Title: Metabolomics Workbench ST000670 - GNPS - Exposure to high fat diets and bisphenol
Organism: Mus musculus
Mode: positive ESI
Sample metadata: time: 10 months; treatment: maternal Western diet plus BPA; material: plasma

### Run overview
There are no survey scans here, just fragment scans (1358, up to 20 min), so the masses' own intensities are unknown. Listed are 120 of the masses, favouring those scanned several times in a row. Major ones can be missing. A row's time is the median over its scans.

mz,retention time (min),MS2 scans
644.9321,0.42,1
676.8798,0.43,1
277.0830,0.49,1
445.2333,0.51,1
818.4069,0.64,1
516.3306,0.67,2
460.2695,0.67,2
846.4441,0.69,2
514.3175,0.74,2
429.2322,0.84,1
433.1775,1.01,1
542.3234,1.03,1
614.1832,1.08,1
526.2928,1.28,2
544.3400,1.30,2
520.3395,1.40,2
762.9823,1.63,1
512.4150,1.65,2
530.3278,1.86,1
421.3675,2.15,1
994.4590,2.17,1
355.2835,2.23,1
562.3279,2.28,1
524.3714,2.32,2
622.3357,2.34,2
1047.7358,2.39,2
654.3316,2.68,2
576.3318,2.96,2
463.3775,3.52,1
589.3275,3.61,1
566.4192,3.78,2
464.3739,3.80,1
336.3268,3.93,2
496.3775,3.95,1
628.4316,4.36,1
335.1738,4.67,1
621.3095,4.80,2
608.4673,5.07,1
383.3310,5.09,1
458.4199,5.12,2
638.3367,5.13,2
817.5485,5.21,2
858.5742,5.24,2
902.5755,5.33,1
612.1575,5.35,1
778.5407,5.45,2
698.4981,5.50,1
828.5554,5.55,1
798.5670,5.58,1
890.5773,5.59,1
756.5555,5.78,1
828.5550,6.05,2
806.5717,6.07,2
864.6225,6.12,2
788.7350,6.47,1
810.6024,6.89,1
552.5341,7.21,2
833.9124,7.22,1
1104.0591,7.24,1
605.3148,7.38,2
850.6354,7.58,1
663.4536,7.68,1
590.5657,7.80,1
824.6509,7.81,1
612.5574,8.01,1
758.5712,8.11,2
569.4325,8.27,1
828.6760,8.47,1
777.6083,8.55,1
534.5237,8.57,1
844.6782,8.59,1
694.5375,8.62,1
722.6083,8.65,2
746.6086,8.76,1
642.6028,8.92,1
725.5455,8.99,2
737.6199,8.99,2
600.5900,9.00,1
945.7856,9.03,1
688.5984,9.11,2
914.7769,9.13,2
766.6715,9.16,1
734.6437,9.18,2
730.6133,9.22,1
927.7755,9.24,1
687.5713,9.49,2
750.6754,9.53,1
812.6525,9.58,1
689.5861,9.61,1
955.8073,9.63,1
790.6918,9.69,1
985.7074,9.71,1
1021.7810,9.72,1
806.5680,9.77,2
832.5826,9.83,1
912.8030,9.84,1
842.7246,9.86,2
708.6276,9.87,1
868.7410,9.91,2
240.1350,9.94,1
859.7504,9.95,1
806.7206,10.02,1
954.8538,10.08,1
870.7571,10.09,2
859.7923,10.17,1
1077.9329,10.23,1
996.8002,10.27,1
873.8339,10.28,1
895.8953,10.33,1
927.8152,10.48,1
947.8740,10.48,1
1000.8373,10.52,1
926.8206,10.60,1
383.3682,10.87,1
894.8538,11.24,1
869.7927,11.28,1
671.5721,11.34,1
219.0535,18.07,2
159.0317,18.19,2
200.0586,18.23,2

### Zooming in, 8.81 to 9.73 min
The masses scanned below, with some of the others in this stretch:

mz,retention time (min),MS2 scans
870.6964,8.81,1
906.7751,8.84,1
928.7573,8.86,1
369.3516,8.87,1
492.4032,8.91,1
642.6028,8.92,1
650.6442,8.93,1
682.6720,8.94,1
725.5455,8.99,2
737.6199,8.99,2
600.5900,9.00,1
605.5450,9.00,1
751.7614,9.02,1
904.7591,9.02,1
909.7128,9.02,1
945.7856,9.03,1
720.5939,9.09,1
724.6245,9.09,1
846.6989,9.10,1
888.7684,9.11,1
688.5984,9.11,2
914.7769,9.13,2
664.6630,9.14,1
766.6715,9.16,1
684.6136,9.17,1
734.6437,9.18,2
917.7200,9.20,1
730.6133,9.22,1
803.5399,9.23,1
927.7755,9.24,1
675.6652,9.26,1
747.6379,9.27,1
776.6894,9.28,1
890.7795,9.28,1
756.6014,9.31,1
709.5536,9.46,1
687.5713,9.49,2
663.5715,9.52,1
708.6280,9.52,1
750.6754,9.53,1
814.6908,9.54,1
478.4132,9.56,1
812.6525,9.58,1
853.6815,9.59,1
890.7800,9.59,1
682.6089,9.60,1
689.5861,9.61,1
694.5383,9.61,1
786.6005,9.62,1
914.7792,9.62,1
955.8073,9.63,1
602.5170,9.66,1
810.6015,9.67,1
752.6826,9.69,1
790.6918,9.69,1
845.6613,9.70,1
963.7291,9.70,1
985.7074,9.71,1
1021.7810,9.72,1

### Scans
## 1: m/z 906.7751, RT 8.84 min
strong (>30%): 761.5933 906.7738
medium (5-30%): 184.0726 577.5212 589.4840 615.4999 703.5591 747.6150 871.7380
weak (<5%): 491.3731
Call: Composition C55H104NO8+; not identified further. This scan alone may not settle the call.

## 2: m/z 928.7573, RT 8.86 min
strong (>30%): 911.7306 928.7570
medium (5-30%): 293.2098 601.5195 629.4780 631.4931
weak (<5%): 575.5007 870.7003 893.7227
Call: Ion C57H102NO8+, likely [M+NH4]+ of C57H98O8; structure open. Estimated probability 0.89. Likely class: Glycerolipids.
Annotated peaks: 928.7570 precursor; 911.7306 C57H99O8+ (NH3 lost); 893.7227 C57H97O7+ (H2O + NH3 lost); 631.4931 C39H67O6+; 629.4780 C39H65O6+; 601.5195 C39H69O4+; 575.5007 C37H67O4+; 293.2098 C18H29O3+

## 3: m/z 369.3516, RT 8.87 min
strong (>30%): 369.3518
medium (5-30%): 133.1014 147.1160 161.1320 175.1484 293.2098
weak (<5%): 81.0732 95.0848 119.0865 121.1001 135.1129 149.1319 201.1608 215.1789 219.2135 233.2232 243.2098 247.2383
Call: Composition C27H45+; not identified further. Possibly formed in the source. Estimated probability 1.00.
Annotated peaks: 369.3518 precursor; 243.2098 C18H27+; 215.1789 C16H23+; 175.1484 C13H19+; 161.1320 C12H17+; 149.1319 C11H17+; 147.1160 C11H15+; 133.1014 C10H13+; 121.1001 C9H13+; 119.0865 C9H11+; 95.0848 C7H11+

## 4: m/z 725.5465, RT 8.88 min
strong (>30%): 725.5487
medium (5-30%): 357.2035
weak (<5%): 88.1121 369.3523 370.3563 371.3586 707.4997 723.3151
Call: Tentatively CCCCCC(O)C=CC1C(=O)C=CC1CC=CCCCC(=O)OC1CCC2(C)C(=CCC3C2CCC2(C)C(C(C)CCCC(C)C)CCC32)C1 (C47H74O4, [M+Na]+). Estimated probability 0.70.
Structure candidates for C47H74O4 [M+Na]+, most likely first: CCCCCC(O)C=CC1C(=O)C=CC1CC=CCCCC(=O)OC1CCC2(C)C(=CCC3C2CCC2(C)C(C(C)CCCC(C)C)CCC32)C1: 70%; none of these: 30%

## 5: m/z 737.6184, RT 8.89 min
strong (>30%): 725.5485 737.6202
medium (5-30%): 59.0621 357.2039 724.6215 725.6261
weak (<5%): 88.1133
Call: Tentative composition C47H81N2O4+. This ion alone may not settle the call.

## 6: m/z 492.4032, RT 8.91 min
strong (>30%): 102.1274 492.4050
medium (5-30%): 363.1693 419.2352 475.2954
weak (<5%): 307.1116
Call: Tentative composition C30H54NO4+. This scan alone may not settle the call. Estimated probability 0.78.

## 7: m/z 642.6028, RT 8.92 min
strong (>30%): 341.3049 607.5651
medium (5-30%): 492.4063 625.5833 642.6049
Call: DG 18:0_18:0, C39H76O5, [M+NH4]+; diacylglycerol by its class-specific fragments. The spectrum gives chain length, not branching or attachment site.
Annotated peaks: 642.6049 precursor; 625.5833 C39H77O5+ (NH3 lost); 607.5651 C39H75O4+ (H2O + NH3 lost); 341.3049 C21H41O3+

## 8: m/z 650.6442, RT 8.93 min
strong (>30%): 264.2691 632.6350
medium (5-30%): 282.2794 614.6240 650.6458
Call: [M+H]+ of Cer 18:1;O2/24:0, C42H83NO3 (rule-based lipid annotation).
Annotated peaks: 650.6458 precursor; 632.6350 C42H82NO2+ (H2O lost); 614.6240 C42H80NO+ (2 H2O lost); 282.2794 C18H36NO+; 264.2691 C18H34N+

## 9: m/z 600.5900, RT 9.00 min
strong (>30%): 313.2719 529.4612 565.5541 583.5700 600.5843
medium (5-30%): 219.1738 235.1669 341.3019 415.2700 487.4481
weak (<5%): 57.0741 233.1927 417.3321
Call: Ion C37H78NO4+, likely [M+NH4]+ of C37H74O4; structure open. Estimated probability 0.98. Likely class: Glycerolipids.
Annotated peaks: 583.5700 C37H75O4+ (NH3 lost); 565.5541 C37H73O3+ (H2O + NH3 lost); 313.2719 C19H37O3+; 219.1738 C15H23O+

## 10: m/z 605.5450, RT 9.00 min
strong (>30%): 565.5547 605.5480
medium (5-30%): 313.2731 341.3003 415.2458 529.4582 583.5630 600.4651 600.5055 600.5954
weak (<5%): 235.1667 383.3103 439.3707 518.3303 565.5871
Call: Elutes with scan 9, and the two masses fit one molecule, C37H74O4, as [M+NH4]+ there and [M+Na]+ here. The ion is then C37H74NaO4+.

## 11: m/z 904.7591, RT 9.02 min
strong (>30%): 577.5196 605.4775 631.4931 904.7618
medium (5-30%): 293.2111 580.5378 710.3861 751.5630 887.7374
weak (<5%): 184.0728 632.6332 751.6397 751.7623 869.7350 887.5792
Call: C55H98O8, [M+NH4]+: TG 52:4;O2 or an isomer (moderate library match). Only the total of carbons and double bonds is known.
Annotated peaks: 904.7618 precursor; 887.7374 C55H99O8+ (NH3 lost); 631.4931 C39H67O6+; 605.4775 C37H65O6+; 577.5196 C37H69O4+; 293.2111 C18H29O3+

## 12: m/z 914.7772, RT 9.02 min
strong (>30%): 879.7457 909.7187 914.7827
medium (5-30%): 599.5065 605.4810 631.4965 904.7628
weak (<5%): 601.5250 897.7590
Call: Tentative composition C57H104NO7+. Some main peaks are unassigned, so the spectrum may be mixed.

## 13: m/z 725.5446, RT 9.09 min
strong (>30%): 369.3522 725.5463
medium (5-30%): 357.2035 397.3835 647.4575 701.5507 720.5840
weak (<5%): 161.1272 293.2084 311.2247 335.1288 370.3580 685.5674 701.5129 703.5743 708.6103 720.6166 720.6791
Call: Tentatively CCCCCC(O)C=CC1C(=O)C=CC1CC=CCCCC(=O)OC1CCC2(C)C(=CCC3C2CCC2(C)C(C(C)CCCC(C)C)CCC32)C1 (C47H74O4, [M+Na]+). Estimated probability 0.60. Likely class: Steroids and steroid derivatives. This ion alone may not settle the call.
Annotated peaks: 725.5463 precursor; 311.2247 C18H31O4+; 293.2084 C16H30NaO3+

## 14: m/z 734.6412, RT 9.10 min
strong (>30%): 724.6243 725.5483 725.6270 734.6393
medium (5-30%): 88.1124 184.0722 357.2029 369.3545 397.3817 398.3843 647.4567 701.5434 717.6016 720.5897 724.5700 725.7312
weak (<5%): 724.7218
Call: Tentative composition C49H84NO3+. This scan alone may not settle the call. Some main peaks are unassigned, so the spectrum may be mixed.

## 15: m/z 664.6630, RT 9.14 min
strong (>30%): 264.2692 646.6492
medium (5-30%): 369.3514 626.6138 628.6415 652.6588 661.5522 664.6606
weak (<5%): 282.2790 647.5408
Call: The fragments point to ceramide: Cer 18:1;O2/25:0, C43H85NO3, [M+H]+. Double-bond positions are not determined.
Annotated peaks: 664.6606 precursor; 646.6492 C43H84NO2+ (H2O lost); 628.6415 C43H82NO+ (2 H2O lost); 282.2790 C18H36NO+; 264.2692 C18H34N+

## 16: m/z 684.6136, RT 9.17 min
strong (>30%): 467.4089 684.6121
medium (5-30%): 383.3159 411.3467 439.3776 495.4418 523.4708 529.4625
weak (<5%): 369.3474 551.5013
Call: Lipid: TG 38:0 (C41H78O6, [M+NH4]+). Only the total of carbons and double bonds is known.
Annotated peaks: 684.6121 precursor; 551.5013 C35H67O4+; 523.4708 C33H63O4+; 495.4418 C31H59O4+; 467.4089 C29H55O4+; 439.3776 C27H51O4+; 411.3467 C25H47O4+; 383.3159 C23H43O4+

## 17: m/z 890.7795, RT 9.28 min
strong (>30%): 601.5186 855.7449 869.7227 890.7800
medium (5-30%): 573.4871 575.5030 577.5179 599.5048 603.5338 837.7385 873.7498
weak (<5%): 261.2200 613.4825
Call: Ion C55H104NO7+, likely [M+NH4]+ of C55H100O7; structure open. Estimated probability 0.95. Likely class: Glycerolipids.
Annotated peaks: 890.7800 precursor; 873.7498 C55H101O7+ (NH3 lost); 855.7449 C55H99O6+ (H2O + NH3 lost); 837.7385 C55H97O5+ (2 H2O + NH3 lost); 603.5338 C39H71O4+; 601.5186 C39H69O4+; 577.5179 C37H69O4+; 575.5030 C37H67O4+; 573.4871 C37H65O4+; 261.2200 C18H29O+

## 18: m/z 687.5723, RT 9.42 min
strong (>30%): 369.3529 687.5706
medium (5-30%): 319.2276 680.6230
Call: Tentative composition C47H75O3+. This ion alone may not settle the call. Estimated probability 0.77.
Annotated peaks: 687.5706 precursor; 369.3529 C27H45+; 319.2276 C20H31O3+

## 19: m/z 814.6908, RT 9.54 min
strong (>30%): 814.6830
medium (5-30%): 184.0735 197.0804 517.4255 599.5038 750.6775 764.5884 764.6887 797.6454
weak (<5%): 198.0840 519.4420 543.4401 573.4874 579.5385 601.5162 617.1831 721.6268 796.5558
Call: Level 4: C51H92NO6+.
Annotated peaks: 750.6775 C50H88NO3+ (CH2O2 + H2O lost); 601.5162 C39H69O4+; 599.5038 C39H67O4+; 579.5385 C37H71O4+; 573.4874 C37H65O4+; 543.4401 C35H59O4+; 519.4420 C33H59O4+; 517.4255 C33H57O4+; 197.0804 C10H13O4+

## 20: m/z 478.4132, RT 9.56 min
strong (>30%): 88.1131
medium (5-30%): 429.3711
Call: Ranked ion formulas (unconfirmed): C26H56NO6+ 0.20. By mass alone: 88.1131 C5H14N+.

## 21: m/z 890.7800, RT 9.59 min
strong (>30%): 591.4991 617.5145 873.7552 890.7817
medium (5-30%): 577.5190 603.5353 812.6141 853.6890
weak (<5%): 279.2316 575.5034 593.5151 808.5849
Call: Tentative composition C55H104NO7+.
Annotated peaks: 890.7817 precursor; 873.7552 C55H101O7+ (NH3 lost); 617.5145 C39H69O5+; 603.5353 C39H71O4+; 593.5151 C37H69O5+; 591.4991 C37H67O5+; 577.5190 C37H69O4+; 575.5034 C37H67O4+; 279.2316 C18H31O2+

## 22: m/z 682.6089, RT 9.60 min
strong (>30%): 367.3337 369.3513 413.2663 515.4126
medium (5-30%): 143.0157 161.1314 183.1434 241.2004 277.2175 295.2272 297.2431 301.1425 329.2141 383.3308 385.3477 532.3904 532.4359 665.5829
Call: Tentative composition C45H80NO3+. This scan alone may not settle the call.

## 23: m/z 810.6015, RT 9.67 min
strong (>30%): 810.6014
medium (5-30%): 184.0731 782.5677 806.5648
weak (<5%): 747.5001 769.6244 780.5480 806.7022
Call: Fragments are those of a phosphatidylcholine. Mass fits PC 38:4, C46H84NO8P, as [M+H]+. Sum composition; the individual chains are not resolved.
Annotated peaks: 810.6014 precursor; 782.5677 C44H81NO8P+ (C2H4 lost); 780.5480 C44H79NO8P+ (C2H6 lost); 184.0731 C5H15NO4P+

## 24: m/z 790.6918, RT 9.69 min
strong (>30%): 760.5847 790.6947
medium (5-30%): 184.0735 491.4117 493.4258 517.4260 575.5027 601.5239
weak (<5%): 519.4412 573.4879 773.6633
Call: Level 3: TG 46:3 | C49H88O6 | [M+NH4]+.
Annotated peaks: 790.6947 precursor; 773.6633 C49H89O6+ (NH3 lost); 601.5239 C39H69O4+; 575.5027 C37H67O4+; 573.4879 C37H65O4+; 519.4412 C33H59O4+; 517.4260 C33H57O4+; 493.4258 C31H57O4+; 491.4117 C31H55O4+

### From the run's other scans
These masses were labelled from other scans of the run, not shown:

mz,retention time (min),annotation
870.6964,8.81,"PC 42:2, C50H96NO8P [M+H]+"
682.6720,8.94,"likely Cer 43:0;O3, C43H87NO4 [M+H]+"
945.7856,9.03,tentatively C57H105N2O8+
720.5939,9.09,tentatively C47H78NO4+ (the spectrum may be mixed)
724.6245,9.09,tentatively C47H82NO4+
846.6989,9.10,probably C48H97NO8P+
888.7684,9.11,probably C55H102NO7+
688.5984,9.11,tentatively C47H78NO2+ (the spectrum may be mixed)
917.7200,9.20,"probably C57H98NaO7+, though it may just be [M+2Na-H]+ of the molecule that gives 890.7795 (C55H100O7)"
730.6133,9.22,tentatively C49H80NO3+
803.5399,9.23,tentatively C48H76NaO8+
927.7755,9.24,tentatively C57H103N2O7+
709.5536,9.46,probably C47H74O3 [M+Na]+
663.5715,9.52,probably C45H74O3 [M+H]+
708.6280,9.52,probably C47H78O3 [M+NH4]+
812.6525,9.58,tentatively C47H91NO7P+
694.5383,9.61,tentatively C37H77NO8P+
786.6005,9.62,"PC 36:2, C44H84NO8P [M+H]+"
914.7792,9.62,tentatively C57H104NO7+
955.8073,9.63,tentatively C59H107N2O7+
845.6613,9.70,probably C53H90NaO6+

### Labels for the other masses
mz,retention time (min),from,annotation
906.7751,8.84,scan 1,probably C55H104NO8+
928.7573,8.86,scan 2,probably C57H98O8 [M+NH4]+
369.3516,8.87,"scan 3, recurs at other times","C27H45+ (perhaps background, or a peak's tail)"
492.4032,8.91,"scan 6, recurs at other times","tentatively C30H54NO4+ (perhaps background, or a peak's tail)"
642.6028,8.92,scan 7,"DG 18:0_18:0, C39H76O5 [M+NH4]+"
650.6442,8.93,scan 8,"Cer 18:1;O2/24:0, C42H83NO3 [M+H]+"
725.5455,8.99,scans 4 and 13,"tentatively CCCCCC(O)C=CC1C(=O)C=CC1CC=CCCCC(=O)OC1CCC2(C)C(=CCC3C2CCC2(C)C(C(C)CCCC(C)C)CCC32)C1, C47H74O4 [M+Na]+"
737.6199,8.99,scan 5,tentatively C47H81N2O4+
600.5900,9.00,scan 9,probably C37H74O4 [M+NH4]+
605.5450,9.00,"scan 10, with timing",probably [M+Na]+ of the molecule that gives 600.5900 (C37H74O4)
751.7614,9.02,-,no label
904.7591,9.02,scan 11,"tentatively TG 52:4;O2 or an isomer, C55H98O8 [M+NH4]+"
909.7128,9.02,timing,probably [M+Na]+ of the molecule that gives 904.7591 (tentatively TG 52:4;O2 or an isomer)
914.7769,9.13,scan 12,tentatively C57H104NO7+ (the spectrum may be mixed)
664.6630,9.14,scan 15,"Cer 18:1;O2/25:0, C43H85NO3 [M+H]+"
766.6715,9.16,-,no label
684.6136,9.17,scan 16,"TG 38:0, C41H78O6 [M+NH4]+"
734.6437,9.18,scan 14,tentatively C49H84NO3+ (the spectrum may be mixed)
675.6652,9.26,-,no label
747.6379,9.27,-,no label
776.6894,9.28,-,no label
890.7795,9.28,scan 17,probably C55H100O7 [M+NH4]+
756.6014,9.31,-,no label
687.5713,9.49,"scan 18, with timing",probably [M+H]+ of the molecule that gives 709.5536 (C47H74O3)
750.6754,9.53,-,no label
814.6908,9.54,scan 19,C51H92NO6+
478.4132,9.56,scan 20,no label
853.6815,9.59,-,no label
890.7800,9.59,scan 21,tentatively C55H104NO7+
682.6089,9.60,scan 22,tentatively C45H80NO3+
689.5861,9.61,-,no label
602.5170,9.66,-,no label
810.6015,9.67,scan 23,"PC 38:4, C46H84NO8P [M+H]+"
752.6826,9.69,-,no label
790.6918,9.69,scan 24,"TG 46:3, C49H88O6 [M+NH4]+"
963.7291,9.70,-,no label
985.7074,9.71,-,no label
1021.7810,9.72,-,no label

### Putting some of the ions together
- At 9.00 min, 2 masses probably come from one molecule, C37H74O4: 600.5900 [M+NH4]+ and 605.5450 [M+Na]+.
- At 9.02 min, 2 masses probably come from one molecule, tentatively TG 52:4;O2 or an isomer (C55H98O8): 904.7591 [M+NH4]+ and 909.7128 [M+Na]+.
- At 9.46 min, 2 masses probably come from one molecule, C47H74O3: 709.5536 [M+Na]+ and 687.5713 [M+H]+.